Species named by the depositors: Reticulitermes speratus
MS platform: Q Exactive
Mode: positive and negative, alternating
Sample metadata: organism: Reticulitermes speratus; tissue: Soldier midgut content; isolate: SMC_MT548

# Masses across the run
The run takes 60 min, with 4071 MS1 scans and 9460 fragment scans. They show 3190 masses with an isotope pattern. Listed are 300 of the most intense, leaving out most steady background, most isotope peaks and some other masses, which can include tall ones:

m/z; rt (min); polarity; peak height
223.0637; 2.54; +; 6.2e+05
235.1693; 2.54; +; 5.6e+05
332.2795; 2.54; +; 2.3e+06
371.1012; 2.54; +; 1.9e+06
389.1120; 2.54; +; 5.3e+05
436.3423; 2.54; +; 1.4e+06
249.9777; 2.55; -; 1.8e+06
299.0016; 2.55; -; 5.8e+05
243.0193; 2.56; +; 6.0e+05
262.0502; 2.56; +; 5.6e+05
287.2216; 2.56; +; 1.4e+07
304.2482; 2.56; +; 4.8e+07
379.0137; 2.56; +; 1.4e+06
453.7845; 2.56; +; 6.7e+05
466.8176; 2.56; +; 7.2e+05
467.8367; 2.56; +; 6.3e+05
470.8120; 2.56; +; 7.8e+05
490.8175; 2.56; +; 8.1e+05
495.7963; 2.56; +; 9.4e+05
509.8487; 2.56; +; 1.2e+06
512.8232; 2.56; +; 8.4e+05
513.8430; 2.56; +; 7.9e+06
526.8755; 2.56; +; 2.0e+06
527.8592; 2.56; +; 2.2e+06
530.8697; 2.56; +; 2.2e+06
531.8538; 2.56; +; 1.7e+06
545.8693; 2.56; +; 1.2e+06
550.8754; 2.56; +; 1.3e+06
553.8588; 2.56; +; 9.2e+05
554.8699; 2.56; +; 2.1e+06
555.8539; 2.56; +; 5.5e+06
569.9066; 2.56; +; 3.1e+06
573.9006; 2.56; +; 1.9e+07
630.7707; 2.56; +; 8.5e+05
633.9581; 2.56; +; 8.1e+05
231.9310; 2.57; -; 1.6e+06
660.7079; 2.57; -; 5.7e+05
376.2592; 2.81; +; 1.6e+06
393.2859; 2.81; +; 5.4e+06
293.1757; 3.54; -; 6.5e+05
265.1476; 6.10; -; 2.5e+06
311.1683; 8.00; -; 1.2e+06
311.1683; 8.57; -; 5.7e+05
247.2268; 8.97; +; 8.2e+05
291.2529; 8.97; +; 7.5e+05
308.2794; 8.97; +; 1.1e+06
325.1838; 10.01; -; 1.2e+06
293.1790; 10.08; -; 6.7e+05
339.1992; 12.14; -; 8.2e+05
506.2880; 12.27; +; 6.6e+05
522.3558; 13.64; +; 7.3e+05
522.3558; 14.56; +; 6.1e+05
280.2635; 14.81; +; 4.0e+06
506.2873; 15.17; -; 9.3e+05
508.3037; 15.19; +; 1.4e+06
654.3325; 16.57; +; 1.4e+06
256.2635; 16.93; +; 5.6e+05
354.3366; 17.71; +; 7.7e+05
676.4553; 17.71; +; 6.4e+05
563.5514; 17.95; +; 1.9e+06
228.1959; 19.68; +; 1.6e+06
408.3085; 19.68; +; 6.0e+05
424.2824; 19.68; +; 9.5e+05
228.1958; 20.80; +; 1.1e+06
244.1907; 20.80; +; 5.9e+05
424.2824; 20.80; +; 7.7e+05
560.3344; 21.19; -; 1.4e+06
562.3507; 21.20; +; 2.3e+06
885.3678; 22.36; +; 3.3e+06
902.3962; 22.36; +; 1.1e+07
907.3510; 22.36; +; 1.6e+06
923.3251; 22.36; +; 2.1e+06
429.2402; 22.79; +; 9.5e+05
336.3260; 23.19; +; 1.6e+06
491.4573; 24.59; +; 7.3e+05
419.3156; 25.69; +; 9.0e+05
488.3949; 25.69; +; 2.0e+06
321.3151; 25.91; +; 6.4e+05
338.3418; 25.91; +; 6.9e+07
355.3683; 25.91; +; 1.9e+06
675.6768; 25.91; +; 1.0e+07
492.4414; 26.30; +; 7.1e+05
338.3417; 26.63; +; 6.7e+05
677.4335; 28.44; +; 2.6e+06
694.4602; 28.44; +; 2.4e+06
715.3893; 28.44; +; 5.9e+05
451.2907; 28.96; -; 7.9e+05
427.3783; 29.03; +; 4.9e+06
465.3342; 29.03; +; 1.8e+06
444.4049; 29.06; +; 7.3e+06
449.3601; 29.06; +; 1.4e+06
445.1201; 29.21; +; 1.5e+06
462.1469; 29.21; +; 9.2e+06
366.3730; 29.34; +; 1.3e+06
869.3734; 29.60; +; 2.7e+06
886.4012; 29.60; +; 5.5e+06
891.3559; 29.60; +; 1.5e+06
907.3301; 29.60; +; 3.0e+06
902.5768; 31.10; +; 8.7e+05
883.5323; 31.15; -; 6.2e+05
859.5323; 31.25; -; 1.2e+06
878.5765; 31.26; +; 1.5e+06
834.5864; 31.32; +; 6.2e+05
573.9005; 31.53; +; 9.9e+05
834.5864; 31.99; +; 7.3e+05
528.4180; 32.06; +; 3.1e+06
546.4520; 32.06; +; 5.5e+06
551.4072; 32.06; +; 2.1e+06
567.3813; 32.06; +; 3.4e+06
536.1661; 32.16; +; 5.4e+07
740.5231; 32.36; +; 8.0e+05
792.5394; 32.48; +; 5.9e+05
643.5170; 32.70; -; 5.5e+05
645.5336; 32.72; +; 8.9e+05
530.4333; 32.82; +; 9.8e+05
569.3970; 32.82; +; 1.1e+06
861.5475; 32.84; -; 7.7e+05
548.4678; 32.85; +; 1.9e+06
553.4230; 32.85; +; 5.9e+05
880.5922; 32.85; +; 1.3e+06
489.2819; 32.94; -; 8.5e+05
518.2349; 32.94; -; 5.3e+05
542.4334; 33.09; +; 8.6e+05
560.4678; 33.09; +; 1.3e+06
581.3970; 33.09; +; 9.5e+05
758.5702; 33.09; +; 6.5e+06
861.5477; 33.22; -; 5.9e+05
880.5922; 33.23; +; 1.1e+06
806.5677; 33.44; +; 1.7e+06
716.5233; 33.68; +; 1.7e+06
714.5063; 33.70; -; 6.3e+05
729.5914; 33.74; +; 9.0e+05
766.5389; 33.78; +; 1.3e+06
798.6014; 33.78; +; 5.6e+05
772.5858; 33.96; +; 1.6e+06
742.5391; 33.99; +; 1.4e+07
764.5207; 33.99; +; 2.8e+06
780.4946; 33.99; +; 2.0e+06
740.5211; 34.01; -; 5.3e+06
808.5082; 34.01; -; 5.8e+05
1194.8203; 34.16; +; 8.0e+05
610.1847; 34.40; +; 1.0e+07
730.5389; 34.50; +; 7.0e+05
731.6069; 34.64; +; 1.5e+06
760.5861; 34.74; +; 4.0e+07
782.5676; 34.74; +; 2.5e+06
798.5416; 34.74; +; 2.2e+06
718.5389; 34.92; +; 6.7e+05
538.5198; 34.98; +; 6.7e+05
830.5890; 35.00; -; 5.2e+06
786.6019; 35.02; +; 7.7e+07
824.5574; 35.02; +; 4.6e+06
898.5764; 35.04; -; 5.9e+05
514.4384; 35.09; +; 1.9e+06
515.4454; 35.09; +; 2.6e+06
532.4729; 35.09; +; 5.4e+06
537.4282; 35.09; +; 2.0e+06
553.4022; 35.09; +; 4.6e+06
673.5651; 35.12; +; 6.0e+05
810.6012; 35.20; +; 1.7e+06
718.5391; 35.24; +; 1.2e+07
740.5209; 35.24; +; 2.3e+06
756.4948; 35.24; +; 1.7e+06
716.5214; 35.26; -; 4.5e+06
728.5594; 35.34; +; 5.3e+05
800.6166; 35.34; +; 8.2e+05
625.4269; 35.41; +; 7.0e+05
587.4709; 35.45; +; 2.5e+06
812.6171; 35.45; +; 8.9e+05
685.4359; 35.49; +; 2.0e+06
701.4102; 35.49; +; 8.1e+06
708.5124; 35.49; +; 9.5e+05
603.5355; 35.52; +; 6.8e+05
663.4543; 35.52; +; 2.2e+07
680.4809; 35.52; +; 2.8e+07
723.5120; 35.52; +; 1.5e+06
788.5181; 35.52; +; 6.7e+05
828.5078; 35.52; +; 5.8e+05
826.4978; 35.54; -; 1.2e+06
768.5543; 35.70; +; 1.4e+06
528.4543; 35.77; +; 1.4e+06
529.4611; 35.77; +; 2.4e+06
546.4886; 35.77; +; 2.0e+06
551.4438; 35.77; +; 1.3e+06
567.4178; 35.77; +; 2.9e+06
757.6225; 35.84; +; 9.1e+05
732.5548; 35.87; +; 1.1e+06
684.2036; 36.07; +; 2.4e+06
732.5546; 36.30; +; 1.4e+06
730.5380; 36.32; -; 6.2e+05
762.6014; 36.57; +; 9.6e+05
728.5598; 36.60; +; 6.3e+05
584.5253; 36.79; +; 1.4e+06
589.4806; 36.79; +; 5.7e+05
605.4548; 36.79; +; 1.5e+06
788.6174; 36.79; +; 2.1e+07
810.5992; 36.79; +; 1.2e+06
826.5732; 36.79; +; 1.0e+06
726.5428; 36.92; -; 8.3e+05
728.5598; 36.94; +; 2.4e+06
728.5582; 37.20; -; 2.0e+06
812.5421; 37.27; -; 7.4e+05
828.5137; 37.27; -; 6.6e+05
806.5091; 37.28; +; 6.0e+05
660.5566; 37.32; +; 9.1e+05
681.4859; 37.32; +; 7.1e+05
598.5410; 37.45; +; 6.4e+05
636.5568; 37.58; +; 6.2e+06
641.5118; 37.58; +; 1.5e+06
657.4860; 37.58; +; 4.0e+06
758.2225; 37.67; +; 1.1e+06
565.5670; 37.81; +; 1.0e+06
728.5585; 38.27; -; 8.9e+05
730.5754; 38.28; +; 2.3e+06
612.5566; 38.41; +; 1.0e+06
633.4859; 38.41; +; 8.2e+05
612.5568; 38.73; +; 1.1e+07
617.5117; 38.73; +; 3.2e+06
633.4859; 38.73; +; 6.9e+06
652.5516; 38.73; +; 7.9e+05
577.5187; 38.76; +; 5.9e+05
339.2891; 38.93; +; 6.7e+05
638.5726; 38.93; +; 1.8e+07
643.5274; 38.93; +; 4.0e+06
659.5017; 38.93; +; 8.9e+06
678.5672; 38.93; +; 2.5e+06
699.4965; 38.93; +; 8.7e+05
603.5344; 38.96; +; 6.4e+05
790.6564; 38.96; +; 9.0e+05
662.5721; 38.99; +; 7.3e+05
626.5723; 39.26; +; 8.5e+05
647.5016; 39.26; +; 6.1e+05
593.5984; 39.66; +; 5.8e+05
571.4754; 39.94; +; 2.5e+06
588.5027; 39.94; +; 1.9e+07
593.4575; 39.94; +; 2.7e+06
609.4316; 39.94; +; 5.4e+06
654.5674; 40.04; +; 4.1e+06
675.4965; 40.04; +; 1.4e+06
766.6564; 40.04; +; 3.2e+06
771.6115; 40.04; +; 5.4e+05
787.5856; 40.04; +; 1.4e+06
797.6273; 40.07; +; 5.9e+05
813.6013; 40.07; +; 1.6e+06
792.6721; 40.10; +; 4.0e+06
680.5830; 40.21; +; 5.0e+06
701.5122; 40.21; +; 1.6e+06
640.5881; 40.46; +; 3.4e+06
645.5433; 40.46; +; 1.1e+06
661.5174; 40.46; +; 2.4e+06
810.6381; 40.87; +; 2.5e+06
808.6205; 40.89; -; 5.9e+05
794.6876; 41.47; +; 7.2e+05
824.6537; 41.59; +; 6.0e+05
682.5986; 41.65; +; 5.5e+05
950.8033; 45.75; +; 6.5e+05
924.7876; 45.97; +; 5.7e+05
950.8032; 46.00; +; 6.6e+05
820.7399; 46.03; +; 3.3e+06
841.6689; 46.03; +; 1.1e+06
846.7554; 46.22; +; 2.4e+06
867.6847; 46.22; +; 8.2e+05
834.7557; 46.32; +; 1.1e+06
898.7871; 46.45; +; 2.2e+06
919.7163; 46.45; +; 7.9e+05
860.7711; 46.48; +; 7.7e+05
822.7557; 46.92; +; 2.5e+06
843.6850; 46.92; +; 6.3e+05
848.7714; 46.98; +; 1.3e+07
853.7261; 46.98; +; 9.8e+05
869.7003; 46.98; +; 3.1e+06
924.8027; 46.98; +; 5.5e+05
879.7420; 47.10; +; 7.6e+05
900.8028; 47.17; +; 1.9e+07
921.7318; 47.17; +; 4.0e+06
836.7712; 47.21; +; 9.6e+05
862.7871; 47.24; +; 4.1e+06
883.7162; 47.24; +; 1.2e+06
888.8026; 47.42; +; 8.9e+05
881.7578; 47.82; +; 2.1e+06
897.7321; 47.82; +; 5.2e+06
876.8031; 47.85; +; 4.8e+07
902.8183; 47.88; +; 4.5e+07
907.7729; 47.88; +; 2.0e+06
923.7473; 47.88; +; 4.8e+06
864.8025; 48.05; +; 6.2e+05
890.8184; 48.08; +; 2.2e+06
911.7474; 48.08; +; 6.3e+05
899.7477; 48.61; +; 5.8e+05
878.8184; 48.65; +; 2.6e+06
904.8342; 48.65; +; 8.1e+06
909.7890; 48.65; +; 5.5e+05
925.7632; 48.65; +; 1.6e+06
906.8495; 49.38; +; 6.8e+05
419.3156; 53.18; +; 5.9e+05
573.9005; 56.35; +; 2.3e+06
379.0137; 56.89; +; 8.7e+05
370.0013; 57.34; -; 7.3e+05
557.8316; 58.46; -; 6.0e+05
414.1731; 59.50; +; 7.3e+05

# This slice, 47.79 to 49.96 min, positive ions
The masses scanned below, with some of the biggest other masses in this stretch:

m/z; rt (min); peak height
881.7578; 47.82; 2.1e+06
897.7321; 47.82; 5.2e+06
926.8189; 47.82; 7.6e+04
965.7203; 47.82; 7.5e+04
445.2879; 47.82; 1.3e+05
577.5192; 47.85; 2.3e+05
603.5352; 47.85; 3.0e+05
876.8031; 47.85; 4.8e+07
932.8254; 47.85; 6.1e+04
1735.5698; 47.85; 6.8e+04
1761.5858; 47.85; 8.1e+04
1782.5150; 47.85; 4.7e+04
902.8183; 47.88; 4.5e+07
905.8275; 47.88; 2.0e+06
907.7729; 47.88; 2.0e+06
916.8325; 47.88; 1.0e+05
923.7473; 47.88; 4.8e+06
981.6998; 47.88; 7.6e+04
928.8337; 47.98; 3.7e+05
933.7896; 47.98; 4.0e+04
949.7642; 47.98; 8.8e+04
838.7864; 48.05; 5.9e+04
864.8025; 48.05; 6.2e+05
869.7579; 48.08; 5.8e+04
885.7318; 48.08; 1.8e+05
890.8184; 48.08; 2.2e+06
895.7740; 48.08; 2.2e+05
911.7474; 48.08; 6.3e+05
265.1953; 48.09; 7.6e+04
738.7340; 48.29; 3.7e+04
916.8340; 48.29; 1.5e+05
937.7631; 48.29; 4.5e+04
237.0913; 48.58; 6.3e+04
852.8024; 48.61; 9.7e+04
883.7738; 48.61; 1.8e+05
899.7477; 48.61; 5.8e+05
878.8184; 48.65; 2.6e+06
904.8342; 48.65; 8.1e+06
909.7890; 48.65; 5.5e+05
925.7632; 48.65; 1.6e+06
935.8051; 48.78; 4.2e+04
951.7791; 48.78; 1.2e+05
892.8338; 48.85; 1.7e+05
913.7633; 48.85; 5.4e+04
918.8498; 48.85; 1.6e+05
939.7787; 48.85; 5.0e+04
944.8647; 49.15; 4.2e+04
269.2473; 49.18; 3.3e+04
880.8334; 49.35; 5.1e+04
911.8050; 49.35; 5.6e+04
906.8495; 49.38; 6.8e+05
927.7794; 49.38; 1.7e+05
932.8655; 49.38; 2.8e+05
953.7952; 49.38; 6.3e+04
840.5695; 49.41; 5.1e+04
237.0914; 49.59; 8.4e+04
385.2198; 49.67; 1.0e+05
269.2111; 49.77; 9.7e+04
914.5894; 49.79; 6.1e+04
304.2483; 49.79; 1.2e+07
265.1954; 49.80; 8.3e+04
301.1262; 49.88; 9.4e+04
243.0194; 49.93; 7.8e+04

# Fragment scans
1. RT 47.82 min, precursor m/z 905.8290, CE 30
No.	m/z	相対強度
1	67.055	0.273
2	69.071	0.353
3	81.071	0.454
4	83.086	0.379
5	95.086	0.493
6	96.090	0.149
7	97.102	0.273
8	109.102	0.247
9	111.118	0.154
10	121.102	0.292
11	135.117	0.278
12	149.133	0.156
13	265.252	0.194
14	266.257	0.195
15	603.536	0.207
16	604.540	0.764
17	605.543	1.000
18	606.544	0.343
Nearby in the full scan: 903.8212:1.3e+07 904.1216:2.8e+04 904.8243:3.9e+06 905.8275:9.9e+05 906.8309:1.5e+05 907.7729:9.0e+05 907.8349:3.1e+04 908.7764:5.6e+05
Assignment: Best ion formula, uncertain: C56H109N2O6+. Another ion of the same compound would help confirm this.
Assigned peaks:
  67.055 = C5H7+
  69.071 = C5H9+
  81.071 = C6H9+
  83.086 = C6H11+
  95.086 = C7H11+
  97.102 = C7H13+
  109.102 = C8H13+
  111.118 = C8H15+
  121.102 = C9H13+
  135.117 = C10H15+
  149.133 = C11H17+
  603.536 = C39H71O4+

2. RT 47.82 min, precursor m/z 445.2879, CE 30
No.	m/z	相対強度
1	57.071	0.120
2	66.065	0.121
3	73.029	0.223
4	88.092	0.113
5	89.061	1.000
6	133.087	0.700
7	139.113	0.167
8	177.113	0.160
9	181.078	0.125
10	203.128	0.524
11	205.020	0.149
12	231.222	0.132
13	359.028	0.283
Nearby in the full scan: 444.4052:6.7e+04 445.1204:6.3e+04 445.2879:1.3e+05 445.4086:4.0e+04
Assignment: No formula scored well. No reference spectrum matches.

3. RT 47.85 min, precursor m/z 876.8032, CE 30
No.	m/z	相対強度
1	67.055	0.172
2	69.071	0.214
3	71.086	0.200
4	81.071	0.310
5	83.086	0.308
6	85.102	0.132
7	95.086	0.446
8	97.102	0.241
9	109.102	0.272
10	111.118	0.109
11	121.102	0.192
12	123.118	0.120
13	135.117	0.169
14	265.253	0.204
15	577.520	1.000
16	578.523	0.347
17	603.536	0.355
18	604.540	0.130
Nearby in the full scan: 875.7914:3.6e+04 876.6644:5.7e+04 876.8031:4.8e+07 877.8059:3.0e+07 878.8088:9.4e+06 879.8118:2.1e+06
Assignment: Level 3: TG 52:2 | C55H102O6 | [M+NH4]+.
Assigned peaks:
  67.055 = C5H7+
  69.071 = C5H9+
  71.086 = C5H11+
  81.071 = C6H9+
  83.086 = C6H11+
  85.102 = C6H13+
  95.086 = C7H11+
  97.102 = C7H13+
  109.102 = C8H13+
  111.118 = C8H15+
  121.102 = C9H13+
  123.118 = C9H15+
  135.117 = C10H15+
  265.253 = C18H33O+
  577.520 = C37H69O4+
  603.536 = C39H71O4+

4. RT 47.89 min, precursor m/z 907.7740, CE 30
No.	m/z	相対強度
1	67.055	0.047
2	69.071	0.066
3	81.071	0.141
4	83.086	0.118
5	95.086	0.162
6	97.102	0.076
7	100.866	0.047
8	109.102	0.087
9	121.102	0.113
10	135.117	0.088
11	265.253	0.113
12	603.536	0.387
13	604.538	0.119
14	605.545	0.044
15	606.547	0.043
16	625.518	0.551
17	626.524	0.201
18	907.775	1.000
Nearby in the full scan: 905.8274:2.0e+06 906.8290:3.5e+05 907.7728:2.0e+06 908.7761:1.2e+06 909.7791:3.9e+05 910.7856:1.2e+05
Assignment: Tentative: TG 54:3 (C57H104O6, [M+Na]+). Only the total of carbons and double bonds is known. Class: triacylglycerol.
Assigned peaks:
  69.071 = C5H9+
  81.071 = C6H9+
  83.086 = C6H11+
  95.086 = C7H11+
  97.102 = C7H13+
  109.102 = C8H13+
  121.102 = C9H13+
  135.117 = C10H15+
  265.253 = C18H33O+
  625.518 = C39H70NaO4+
  907.775 = precursor

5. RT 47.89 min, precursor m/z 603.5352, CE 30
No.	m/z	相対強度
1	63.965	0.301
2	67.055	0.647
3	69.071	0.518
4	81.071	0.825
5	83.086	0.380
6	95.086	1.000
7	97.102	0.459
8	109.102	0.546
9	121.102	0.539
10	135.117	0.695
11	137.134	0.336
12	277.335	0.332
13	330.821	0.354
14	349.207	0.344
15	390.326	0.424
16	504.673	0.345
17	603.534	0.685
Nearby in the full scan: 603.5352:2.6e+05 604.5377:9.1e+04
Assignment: Elutes with scan 3, whose fragments include this mass, so it may be a piece broken off in the ion source. Without that clue: Likely formula C39H72O5 ([M+H-H2O]+, ion C39H71O4+).
Assigned peaks:
  67.055 = C5H7+
  69.071 = C5H9+
  81.071 = C6H9+
  83.086 = C6H11+
  95.086 = C7H11+
  97.102 = C7H13+
  109.102 = C8H13+
  121.102 = C9H13+
  135.117 = C10H15+
  603.534 = precursor

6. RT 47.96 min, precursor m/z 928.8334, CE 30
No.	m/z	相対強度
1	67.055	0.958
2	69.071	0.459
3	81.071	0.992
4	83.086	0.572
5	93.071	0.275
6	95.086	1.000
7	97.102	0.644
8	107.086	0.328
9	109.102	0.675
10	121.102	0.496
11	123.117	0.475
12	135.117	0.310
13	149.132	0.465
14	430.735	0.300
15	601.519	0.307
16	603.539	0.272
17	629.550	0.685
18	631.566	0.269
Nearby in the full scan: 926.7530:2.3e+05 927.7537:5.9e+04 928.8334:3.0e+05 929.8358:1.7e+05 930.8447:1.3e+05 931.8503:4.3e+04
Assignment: [M+NH4]+ of TG 56:4, C59H106O6 (rule-based lipid annotation).
Assigned peaks:
  67.055 = C5H7+
  69.071 = C5H9+
  81.071 = C6H9+
  83.086 = C6H11+
  93.071 = C7H9+
  95.086 = C7H11+
  97.102 = C7H13+
  107.086 = C8H11+
  109.102 = C8H13+
  121.102 = C9H13+
  123.117 = C9H15+
  135.117 = C10H15+
  149.132 = C11H17+

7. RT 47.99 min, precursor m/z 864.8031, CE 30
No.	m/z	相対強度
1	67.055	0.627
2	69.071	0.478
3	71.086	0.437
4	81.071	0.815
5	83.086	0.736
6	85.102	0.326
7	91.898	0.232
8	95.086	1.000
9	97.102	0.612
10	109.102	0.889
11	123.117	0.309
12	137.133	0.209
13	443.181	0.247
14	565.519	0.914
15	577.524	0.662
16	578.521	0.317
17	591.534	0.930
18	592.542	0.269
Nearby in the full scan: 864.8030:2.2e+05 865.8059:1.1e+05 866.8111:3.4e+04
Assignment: Lipid: TG 51:1 (C54H102O6, [M+NH4]+). Only the total of carbons and double bonds is known.
Assigned peaks:
  67.055 = C5H7+
  69.071 = C5H9+
  71.086 = C5H11+
  81.071 = C6H9+
  83.086 = C6H11+
  85.102 = C6H13+
  95.086 = C7H11+
  97.102 = C7H13+
  109.102 = C8H13+
  123.117 = C9H15+
  137.133 = C10H17+
  565.519 = C36H69O4+

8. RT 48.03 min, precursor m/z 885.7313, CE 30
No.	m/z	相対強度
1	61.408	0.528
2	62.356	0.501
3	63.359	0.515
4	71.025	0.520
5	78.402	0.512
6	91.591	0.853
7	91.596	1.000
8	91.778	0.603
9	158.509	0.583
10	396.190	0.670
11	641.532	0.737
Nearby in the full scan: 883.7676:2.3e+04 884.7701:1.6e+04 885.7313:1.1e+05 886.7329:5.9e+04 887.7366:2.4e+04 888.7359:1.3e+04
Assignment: Appears at about the same time as scan 7, and together they fit one molecule, C54H102O6, as [M+NH4]+ there and [M+K]+ here. So this ion is probably C54H102KO6+.

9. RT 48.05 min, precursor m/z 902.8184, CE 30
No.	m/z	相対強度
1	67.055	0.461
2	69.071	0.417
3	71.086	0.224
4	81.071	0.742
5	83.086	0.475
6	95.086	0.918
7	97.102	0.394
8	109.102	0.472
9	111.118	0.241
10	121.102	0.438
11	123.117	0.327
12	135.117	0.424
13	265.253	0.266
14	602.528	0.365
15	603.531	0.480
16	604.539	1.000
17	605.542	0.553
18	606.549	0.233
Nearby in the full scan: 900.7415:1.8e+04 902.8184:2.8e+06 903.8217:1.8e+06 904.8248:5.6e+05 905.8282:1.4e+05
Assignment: Elutes with scan 4, and the two masses fit one molecule, C57H104O6, as [M+Na]+ there and [M+NH4]+ here. The ion is then C57H108NO6+.
Assigned peaks:
  67.055 = C5H7+
  69.071 = C5H9+
  71.086 = C5H11+
  81.071 = C6H9+
  83.086 = C6H11+
  95.086 = C7H11+
  97.102 = C7H13+
  109.102 = C8H13+
  111.118 = C8H15+
  121.102 = C9H13+
  123.117 = C9H15+
  135.117 = C10H15+
  265.253 = C18H33O+
  602.528 = C39H70O4+•
  606.549 = C38H72NO4+

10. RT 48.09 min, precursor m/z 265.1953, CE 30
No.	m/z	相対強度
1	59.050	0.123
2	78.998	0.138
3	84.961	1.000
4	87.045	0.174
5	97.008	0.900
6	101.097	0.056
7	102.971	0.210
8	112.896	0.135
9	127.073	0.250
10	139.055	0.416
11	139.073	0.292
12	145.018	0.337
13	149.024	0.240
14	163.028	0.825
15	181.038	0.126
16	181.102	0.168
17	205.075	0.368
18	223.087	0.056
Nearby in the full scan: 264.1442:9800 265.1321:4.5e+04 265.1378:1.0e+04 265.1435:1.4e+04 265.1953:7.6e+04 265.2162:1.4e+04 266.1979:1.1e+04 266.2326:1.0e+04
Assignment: No formula scored well. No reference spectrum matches. The spectrum may be mixed.

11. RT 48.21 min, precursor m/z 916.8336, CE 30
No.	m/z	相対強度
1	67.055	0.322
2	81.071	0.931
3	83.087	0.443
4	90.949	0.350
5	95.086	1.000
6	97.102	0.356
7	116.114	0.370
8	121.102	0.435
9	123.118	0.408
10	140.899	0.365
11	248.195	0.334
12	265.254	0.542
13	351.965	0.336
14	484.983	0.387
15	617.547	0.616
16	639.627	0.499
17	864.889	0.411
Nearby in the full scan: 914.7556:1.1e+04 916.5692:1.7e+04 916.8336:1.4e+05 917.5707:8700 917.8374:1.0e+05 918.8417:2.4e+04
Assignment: Likely formula C58H106O6 ([M+NH4]+, ion C58H110NO6+). Class: Glycerolipids.
Assigned peaks:
  67.055 = C5H7+
  81.071 = C6H9+
  83.087 = C6H11+
  95.086 = C7H11+
  97.102 = C7H13+
  121.102 = C9H13+
  123.118 = C9H15+
  265.254 = C18H33O+

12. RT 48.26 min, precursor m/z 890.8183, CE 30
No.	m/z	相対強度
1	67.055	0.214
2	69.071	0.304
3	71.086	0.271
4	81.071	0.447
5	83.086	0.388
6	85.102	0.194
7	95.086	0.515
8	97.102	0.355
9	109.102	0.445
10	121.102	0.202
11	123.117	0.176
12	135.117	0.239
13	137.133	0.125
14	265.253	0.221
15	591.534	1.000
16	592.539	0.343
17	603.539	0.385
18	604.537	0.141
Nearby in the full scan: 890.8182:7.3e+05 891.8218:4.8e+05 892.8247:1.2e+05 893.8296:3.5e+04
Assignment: triacylglycerol; TG 53:2; C56H104O6; [M+NH4]+. Only the total of carbons and double bonds is known.
Assigned peaks:
  67.055 = C5H7+
  69.071 = C5H9+
  71.086 = C5H11+
  81.071 = C6H9+
  83.086 = C6H11+
  85.102 = C6H13+
  95.086 = C7H11+
  97.102 = C7H13+
  109.102 = C8H13+
  121.102 = C9H13+
  123.117 = C9H15+
  135.117 = C10H15+
  137.133 = C10H17+
  265.253 = C18H33O+

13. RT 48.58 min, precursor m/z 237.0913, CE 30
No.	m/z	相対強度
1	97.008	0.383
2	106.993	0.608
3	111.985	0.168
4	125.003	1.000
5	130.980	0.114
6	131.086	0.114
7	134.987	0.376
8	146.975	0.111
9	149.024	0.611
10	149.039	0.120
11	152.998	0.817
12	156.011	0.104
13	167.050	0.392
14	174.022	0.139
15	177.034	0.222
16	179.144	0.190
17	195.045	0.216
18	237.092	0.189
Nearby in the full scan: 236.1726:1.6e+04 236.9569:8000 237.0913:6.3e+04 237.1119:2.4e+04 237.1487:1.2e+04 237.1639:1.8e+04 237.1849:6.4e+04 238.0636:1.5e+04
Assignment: No formula scored well. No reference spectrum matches. The spectrum may be mixed.

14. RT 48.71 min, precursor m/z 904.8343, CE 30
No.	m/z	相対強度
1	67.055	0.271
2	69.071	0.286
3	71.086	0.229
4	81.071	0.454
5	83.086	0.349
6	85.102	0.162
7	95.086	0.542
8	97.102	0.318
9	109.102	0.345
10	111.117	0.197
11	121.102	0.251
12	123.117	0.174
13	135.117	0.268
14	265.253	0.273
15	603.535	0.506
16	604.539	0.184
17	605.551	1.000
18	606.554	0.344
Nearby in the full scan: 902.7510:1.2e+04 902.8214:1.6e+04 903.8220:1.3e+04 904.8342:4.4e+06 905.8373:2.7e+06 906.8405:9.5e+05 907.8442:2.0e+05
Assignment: Level 3: TG 54:2 | C57H106O6 | [M+NH4]+.
Assigned peaks:
  67.055 = C5H7+
  69.071 = C5H9+
  71.086 = C5H11+
  81.071 = C6H9+
  83.086 = C6H11+
  85.102 = C6H13+
  95.086 = C7H11+
  97.102 = C7H13+
  109.102 = C8H13+
  111.117 = C8H15+
  121.102 = C9H13+
  123.117 = C9H15+
  135.117 = C10H15+
  265.253 = C18H33O+
  603.535 = C39H71O4+
  605.551 = C39H73O4+

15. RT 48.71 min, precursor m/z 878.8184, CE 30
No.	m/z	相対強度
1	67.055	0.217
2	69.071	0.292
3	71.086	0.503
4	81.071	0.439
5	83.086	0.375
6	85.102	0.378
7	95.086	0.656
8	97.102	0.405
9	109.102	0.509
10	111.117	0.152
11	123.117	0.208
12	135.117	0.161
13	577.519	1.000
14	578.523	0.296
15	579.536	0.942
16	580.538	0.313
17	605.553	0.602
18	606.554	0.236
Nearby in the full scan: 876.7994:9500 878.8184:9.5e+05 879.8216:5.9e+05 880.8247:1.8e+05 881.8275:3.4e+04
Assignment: Level 3: TG 52:1 | C55H104O6 | [M+NH4]+. Sum composition; the individual chains are not resolved.
Assigned peaks:
  67.055 = C5H7+
  69.071 = C5H9+
  71.086 = C5H11+
  81.071 = C6H9+
  83.086 = C6H11+
  85.102 = C6H13+
  95.086 = C7H11+
  97.102 = C7H13+
  109.102 = C8H13+
  111.117 = C8H15+
  123.117 = C9H15+
  135.117 = C10H15+
  577.519 = C37H69O4+
  579.536 = C37H71O4+
  605.553 = C39H73O4+

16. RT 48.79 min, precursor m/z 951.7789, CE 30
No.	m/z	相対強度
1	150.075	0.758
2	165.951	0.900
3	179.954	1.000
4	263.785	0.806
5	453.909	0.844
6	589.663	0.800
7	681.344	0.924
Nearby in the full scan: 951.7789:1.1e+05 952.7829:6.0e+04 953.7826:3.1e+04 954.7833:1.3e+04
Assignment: Best ion formula, uncertain: C59H108KO6+. Another ion of the same compound would help confirm this. Some main peaks are unassigned, so the spectrum may be mixed.

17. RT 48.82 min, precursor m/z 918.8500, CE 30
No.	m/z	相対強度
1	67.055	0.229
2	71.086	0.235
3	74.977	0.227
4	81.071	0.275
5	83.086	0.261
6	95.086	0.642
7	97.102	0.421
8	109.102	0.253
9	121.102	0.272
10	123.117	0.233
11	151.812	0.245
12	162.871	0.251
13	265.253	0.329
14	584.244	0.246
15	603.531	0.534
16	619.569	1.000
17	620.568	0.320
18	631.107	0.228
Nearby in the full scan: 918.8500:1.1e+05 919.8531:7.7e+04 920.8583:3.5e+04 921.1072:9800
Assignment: Likely formula C58H108O6 ([M+NH4]+, ion C58H112NO6+). Class: Glycerolipids.
Assigned peaks:
  67.055 = C5H7+
  71.086 = C5H11+
  81.071 = C6H9+
  83.086 = C6H11+
  95.086 = C7H11+
  97.102 = C7H13+
  109.102 = C8H13+
  121.102 = C9H13+
  123.117 = C9H15+
  265.253 = C18H33O+
  619.569 = C40H75O4+

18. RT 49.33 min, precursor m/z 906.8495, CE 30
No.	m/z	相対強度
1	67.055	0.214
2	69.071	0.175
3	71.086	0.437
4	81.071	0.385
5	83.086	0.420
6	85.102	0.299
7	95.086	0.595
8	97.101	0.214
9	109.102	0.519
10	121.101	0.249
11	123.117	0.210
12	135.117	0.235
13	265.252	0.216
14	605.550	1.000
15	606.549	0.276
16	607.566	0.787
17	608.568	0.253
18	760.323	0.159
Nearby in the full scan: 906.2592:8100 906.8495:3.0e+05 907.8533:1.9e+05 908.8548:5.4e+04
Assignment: Level 3: TG 54:1 | C57H108O6 | [M+NH4]+.
Assigned peaks:
  67.055 = C5H7+
  69.071 = C5H9+
  71.086 = C5H11+
  81.071 = C6H9+
  83.086 = C6H11+
  85.102 = C6H13+
  95.086 = C7H11+
  97.101 = C7H13+
  109.102 = C8H13+
  121.101 = C9H13+
  123.117 = C9H15+
  135.117 = C10H15+
  605.550 = C39H73O4+

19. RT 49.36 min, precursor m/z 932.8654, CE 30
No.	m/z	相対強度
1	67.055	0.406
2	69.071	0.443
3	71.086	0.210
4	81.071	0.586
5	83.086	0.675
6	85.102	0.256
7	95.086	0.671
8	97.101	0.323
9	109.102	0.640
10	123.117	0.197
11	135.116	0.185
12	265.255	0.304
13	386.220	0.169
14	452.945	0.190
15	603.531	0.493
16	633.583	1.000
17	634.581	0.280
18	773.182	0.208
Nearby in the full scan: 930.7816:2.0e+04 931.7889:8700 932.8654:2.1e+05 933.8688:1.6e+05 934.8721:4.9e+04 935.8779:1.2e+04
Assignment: Likely formula C59H110O6 ([M+NH4]+, ion C59H114NO6+). Class: Glycerolipids.
Assigned peaks:
  67.055 = C5H7+
  69.071 = C5H9+
  71.086 = C5H11+
  81.071 = C6H9+
  83.086 = C6H11+
  85.102 = C6H13+
  95.086 = C7H11+
  97.101 = C7H13+
  109.102 = C8H13+
  123.117 = C9H15+
  135.116 = C10H15+
  633.583 = C41H77O4+

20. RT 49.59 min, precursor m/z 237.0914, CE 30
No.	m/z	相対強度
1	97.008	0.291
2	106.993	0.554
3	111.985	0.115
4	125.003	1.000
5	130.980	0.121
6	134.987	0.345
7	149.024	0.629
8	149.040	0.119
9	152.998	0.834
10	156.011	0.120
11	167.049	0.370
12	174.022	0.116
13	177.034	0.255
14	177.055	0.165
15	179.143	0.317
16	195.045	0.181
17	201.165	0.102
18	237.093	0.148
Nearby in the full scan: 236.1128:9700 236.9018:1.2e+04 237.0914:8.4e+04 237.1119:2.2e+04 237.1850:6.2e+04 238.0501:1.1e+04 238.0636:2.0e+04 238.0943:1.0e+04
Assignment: No formula scored well. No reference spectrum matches. The spectrum may be mixed.

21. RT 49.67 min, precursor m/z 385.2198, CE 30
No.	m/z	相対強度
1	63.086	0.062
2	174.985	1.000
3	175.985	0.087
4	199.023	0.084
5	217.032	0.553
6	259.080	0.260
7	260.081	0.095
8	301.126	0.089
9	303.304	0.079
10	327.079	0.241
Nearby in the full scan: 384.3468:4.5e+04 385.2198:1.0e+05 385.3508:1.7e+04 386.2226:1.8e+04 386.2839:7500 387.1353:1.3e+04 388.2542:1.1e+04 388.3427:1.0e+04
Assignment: Candidate ion formulas, none certain: C18H34NaO7+ 0.39. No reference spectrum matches.

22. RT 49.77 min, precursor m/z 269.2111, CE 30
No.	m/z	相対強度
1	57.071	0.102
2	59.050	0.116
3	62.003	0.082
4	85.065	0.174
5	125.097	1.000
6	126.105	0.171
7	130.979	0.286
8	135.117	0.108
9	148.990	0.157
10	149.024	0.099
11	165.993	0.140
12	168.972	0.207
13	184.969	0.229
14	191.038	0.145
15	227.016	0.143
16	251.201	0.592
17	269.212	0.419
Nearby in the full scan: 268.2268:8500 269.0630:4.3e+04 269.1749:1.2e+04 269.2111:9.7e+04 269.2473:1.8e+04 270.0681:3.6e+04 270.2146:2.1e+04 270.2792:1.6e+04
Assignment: [M+H-H2O]+ of C16H30O4; best candidate, uncertain: 2,2,4-Trimethyl-1,3-pentadienol diisobutyrate, CC(C)C(=O)OCC(C)(C)C(OC(=O)C(C)C)C(C)C. Another ion of the same compound would help confirm this.
Assigned peaks:
  57.071 = C4H9+
  59.050 = C3H7O+
  85.065 = C5H9O+
  125.097 = C8H13O+
  135.117 = C10H15+
  251.201 = C16H27O2+
  269.212 = precursor

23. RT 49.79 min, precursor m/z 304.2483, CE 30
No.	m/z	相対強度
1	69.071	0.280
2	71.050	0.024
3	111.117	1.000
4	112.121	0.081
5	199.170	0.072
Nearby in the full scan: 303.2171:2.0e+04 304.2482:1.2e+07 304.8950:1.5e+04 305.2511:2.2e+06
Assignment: [M+NH4]+ of C16H30O4, probably 2,2,4-Trimethyl-1,3-pentadienol diisobutyrate, CC(C)C(=O)OCC(C)(C)C(OC(=O)C(C)C)C(C)C. Class: Carboxylic acids and derivatives.
Chance of each structure for C16H30O4 [M+NH4]+:
  2,2,4-Trimethyl-1,3-pentadienol diisobutyrate, CC(C)C(=O)OCC(C)(C)C(OC(=O)C(C)C)C(C)C: 0.87
  (3-butanoyloxy-2,2,4-trimethylpentyl) butanoate, CCCC(=O)OCC(C)(C)C(OC(=O)CCC)C(C)C: 0.04
  not listed: 0.09
Assigned peaks:
  69.071 = C5H9+
  111.117 = C8H15+
  199.170 = C12H23O2+

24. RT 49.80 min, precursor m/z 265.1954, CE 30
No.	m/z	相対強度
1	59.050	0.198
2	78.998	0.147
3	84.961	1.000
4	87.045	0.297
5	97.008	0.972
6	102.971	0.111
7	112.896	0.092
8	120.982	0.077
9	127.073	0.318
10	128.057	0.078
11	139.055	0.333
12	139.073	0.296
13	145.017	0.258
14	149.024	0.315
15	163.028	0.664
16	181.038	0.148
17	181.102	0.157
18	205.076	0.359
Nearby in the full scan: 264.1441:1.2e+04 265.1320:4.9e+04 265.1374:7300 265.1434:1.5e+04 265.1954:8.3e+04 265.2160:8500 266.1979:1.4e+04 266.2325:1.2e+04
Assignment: No formula scored well. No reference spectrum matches. The spectrum may be mixed.

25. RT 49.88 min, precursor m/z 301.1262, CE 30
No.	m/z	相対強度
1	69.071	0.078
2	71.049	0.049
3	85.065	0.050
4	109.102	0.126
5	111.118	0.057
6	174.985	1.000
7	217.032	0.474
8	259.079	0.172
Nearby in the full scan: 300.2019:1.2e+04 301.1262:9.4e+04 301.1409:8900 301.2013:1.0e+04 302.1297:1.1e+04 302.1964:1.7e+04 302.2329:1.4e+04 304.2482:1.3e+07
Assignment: Mass differences fit C3H6 to 259.079. Candidate ion formulas, none certain: C12H22NaO7+ 0.22; C18H21O2S+ 0.22. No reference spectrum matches.

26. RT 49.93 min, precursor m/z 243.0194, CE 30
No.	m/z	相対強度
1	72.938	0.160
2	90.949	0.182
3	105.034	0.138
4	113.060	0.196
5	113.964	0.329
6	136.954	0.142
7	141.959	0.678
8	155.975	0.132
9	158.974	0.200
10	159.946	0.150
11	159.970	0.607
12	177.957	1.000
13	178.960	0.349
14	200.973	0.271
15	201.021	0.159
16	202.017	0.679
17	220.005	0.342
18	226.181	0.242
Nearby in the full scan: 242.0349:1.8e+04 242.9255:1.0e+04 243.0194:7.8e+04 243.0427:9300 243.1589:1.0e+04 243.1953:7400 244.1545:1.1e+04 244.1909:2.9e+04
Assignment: Reads as inorganic or metal-containing ion.

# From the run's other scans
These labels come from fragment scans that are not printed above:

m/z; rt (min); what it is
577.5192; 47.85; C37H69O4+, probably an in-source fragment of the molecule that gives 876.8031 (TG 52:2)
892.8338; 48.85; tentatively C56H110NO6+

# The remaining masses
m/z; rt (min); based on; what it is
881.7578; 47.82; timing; probably [M+Na]+ of the molecule that gives 876.8031 (TG 52:2)
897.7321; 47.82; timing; probably [M+K]+ of the molecule that gives 876.8031 (TG 52:2)
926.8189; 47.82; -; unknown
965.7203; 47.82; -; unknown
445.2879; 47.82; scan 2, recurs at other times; unknown (perhaps background, or a peak's tail)
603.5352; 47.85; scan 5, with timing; C39H71O4+, probably an in-source fragment of the molecule that gives 876.8031 (TG 52:2)
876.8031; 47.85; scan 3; TG 52:2, C55H102O6 [M+NH4]+
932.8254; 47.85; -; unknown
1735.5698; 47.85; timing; probably [2M+NH4]+ of the molecule that gives 876.8031 (TG 52:2)
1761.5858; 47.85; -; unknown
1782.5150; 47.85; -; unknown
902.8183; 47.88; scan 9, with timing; probably [M+NH4]+ of the molecule that gives 907.7729 (tentatively TG 54:3 or an isomer)
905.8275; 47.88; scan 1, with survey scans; probably an isotope peak of 902.8183, and not the ion that its scan alone suggests
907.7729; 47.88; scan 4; tentatively TG 54:3 or an isomer, C57H104O6 [M+Na]+
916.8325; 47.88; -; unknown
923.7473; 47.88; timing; probably [M+K]+ of the molecule that gives 907.7729 (tentatively TG 54:3 or an isomer)
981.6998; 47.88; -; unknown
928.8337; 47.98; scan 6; TG 56:4, C59H106O6 [M+NH4]+
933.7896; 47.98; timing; probably [M+Na]+ of the molecule that gives 928.8337 (TG 56:4)
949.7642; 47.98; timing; probably [M+K]+ of the molecule that gives 928.8337 (TG 56:4)
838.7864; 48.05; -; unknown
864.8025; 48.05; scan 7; TG 51:1, C54H102O6 [M+NH4]+
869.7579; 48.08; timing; probably [M+Na]+ of the molecule that gives 864.8025 (TG 51:1)
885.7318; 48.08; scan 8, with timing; probably [M+K]+ of the molecule that gives 864.8025 (TG 51:1)
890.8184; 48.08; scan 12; TG 53:2, C56H104O6 [M+NH4]+
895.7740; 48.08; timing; probably [M+Na]+ of the molecule that gives 890.8184 (TG 53:2)
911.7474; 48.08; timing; probably [M+K]+ of the molecule that gives 890.8184 (TG 53:2)
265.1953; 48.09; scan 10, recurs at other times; unknown (perhaps background, or a peak's tail)
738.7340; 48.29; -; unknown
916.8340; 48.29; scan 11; probably C58H106O6 [M+NH4]+
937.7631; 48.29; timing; probably [M+K]+ of the molecule that gives 916.8340 (C58H106O6)
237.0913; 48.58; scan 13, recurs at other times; unknown (perhaps background, or a peak's tail)
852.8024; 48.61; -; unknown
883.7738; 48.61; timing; probably [M+Na]+ of the molecule that gives 878.8184 (TG 52:1)
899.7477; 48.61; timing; probably [M+K]+ of the molecule that gives 878.8184 (TG 52:1)
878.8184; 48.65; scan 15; TG 52:1, C55H104O6 [M+NH4]+
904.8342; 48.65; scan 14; TG 54:2, C57H106O6 [M+NH4]+
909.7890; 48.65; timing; probably [M+Na]+ of the molecule that gives 904.8342 (TG 54:2)
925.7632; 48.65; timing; probably [M+K]+ of the molecule that gives 904.8342 (TG 54:2)
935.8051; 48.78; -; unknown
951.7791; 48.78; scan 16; tentatively C59H108KO6+ (the spectrum may be mixed)
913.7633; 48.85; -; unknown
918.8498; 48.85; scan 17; probably C58H108O6 [M+NH4]+
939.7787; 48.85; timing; probably [M+K]+ of the molecule that gives 918.8498 (C58H108O6)
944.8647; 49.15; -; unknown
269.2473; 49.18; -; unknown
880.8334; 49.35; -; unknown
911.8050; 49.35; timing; probably [M+Na]+ of the molecule that gives 906.8495 (TG 54:1)
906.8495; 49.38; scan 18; TG 54:1, C57H108O6 [M+NH4]+
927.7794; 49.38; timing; probably [M+K]+ of the molecule that gives 906.8495 (TG 54:1)
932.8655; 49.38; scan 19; probably C59H110O6 [M+NH4]+
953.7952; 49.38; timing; probably [M+K]+ of the molecule that gives 932.8655 (C59H110O6)
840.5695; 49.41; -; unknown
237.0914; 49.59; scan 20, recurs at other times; unknown (perhaps background, or a peak's tail)
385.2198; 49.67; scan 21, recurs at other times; unknown (perhaps background, or a peak's tail)
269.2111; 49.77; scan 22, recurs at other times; tentatively 2,2,4-Trimethyl-1,3-pentadienol diisobutyrate, C16H30O4 [M+H-H2O]+, usually a lab contaminant (perhaps background, or a peak's tail)
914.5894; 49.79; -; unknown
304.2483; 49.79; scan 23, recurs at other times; likely 2,2,4-Trimethyl-1,3-pentadienol diisobutyrate, C16H30O4 [M+NH4]+, usually a lab contaminant (perhaps background, or a peak's tail)
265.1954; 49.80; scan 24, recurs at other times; unknown (perhaps background, or a peak's tail)
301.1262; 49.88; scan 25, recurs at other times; unknown (perhaps background, or a peak's tail)
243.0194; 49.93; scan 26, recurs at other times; probably an inorganic or metal-containing ion (perhaps background, or a peak's tail)

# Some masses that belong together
- At 47.85 min, 6 masses probably come from one molecule, TG 52:2 (C55H102O6): 876.8031 [M+NH4]+, 881.7578 [M+Na]+, 897.7321 [M+K]+, 1735.5698 [2M+NH4]+, 577.5192 fragment and 603.5352 fragment.
- At 47.88 min, 3 masses probably come from one molecule, tentatively TG 54:3 or an isomer (C57H104O6): 907.7729 [M+Na]+, 902.8183 [M+NH4]+ and 923.7473 [M+K]+.
- At 47.98 min, 3 masses probably come from one molecule, TG 56:4 (C59H106O6): 928.8337 [M+NH4]+, 933.7896 [M+Na]+ and 949.7642 [M+K]+.
- At 48.05 min, 3 masses probably come from one molecule, TG 51:1 (C54H102O6): 864.8025 [M+NH4]+, 869.7579 [M+Na]+ and 885.7318 [M+K]+.
- At 48.08 min, 3 masses probably come from one molecule, TG 53:2 (C56H104O6): 890.8184 [M+NH4]+, 895.7740 [M+Na]+ and 911.7474 [M+K]+.
- At 48.29 min, 2 masses probably come from one molecule, C58H106O6: 916.8340 [M+NH4]+ and 937.7631 [M+K]+.
- At 48.65 min, 3 masses probably come from one molecule, TG 54:2 (C57H106O6): 904.8342 [M+NH4]+, 909.7890 [M+Na]+ and 925.7632 [M+K]+.
- At 48.65 min, 3 masses probably come from one molecule, TG 52:1 (C55H104O6): 878.8184 [M+NH4]+, 883.7738 [M+Na]+ and 899.7477 [M+K]+.
- At 48.85 min, 2 masses probably come from one molecule, C58H108O6: 918.8498 [M+NH4]+ and 939.7787 [M+K]+.
- At 49.38 min, 3 masses probably come from one molecule, TG 54:1 (C57H108O6): 906.8495 [M+NH4]+, 911.8050 [M+Na]+ and 927.7794 [M+K]+.
- At 49.38 min, 2 masses probably come from one molecule, C59H110O6: 932.8655 [M+NH4]+ and 953.7952 [M+K]+.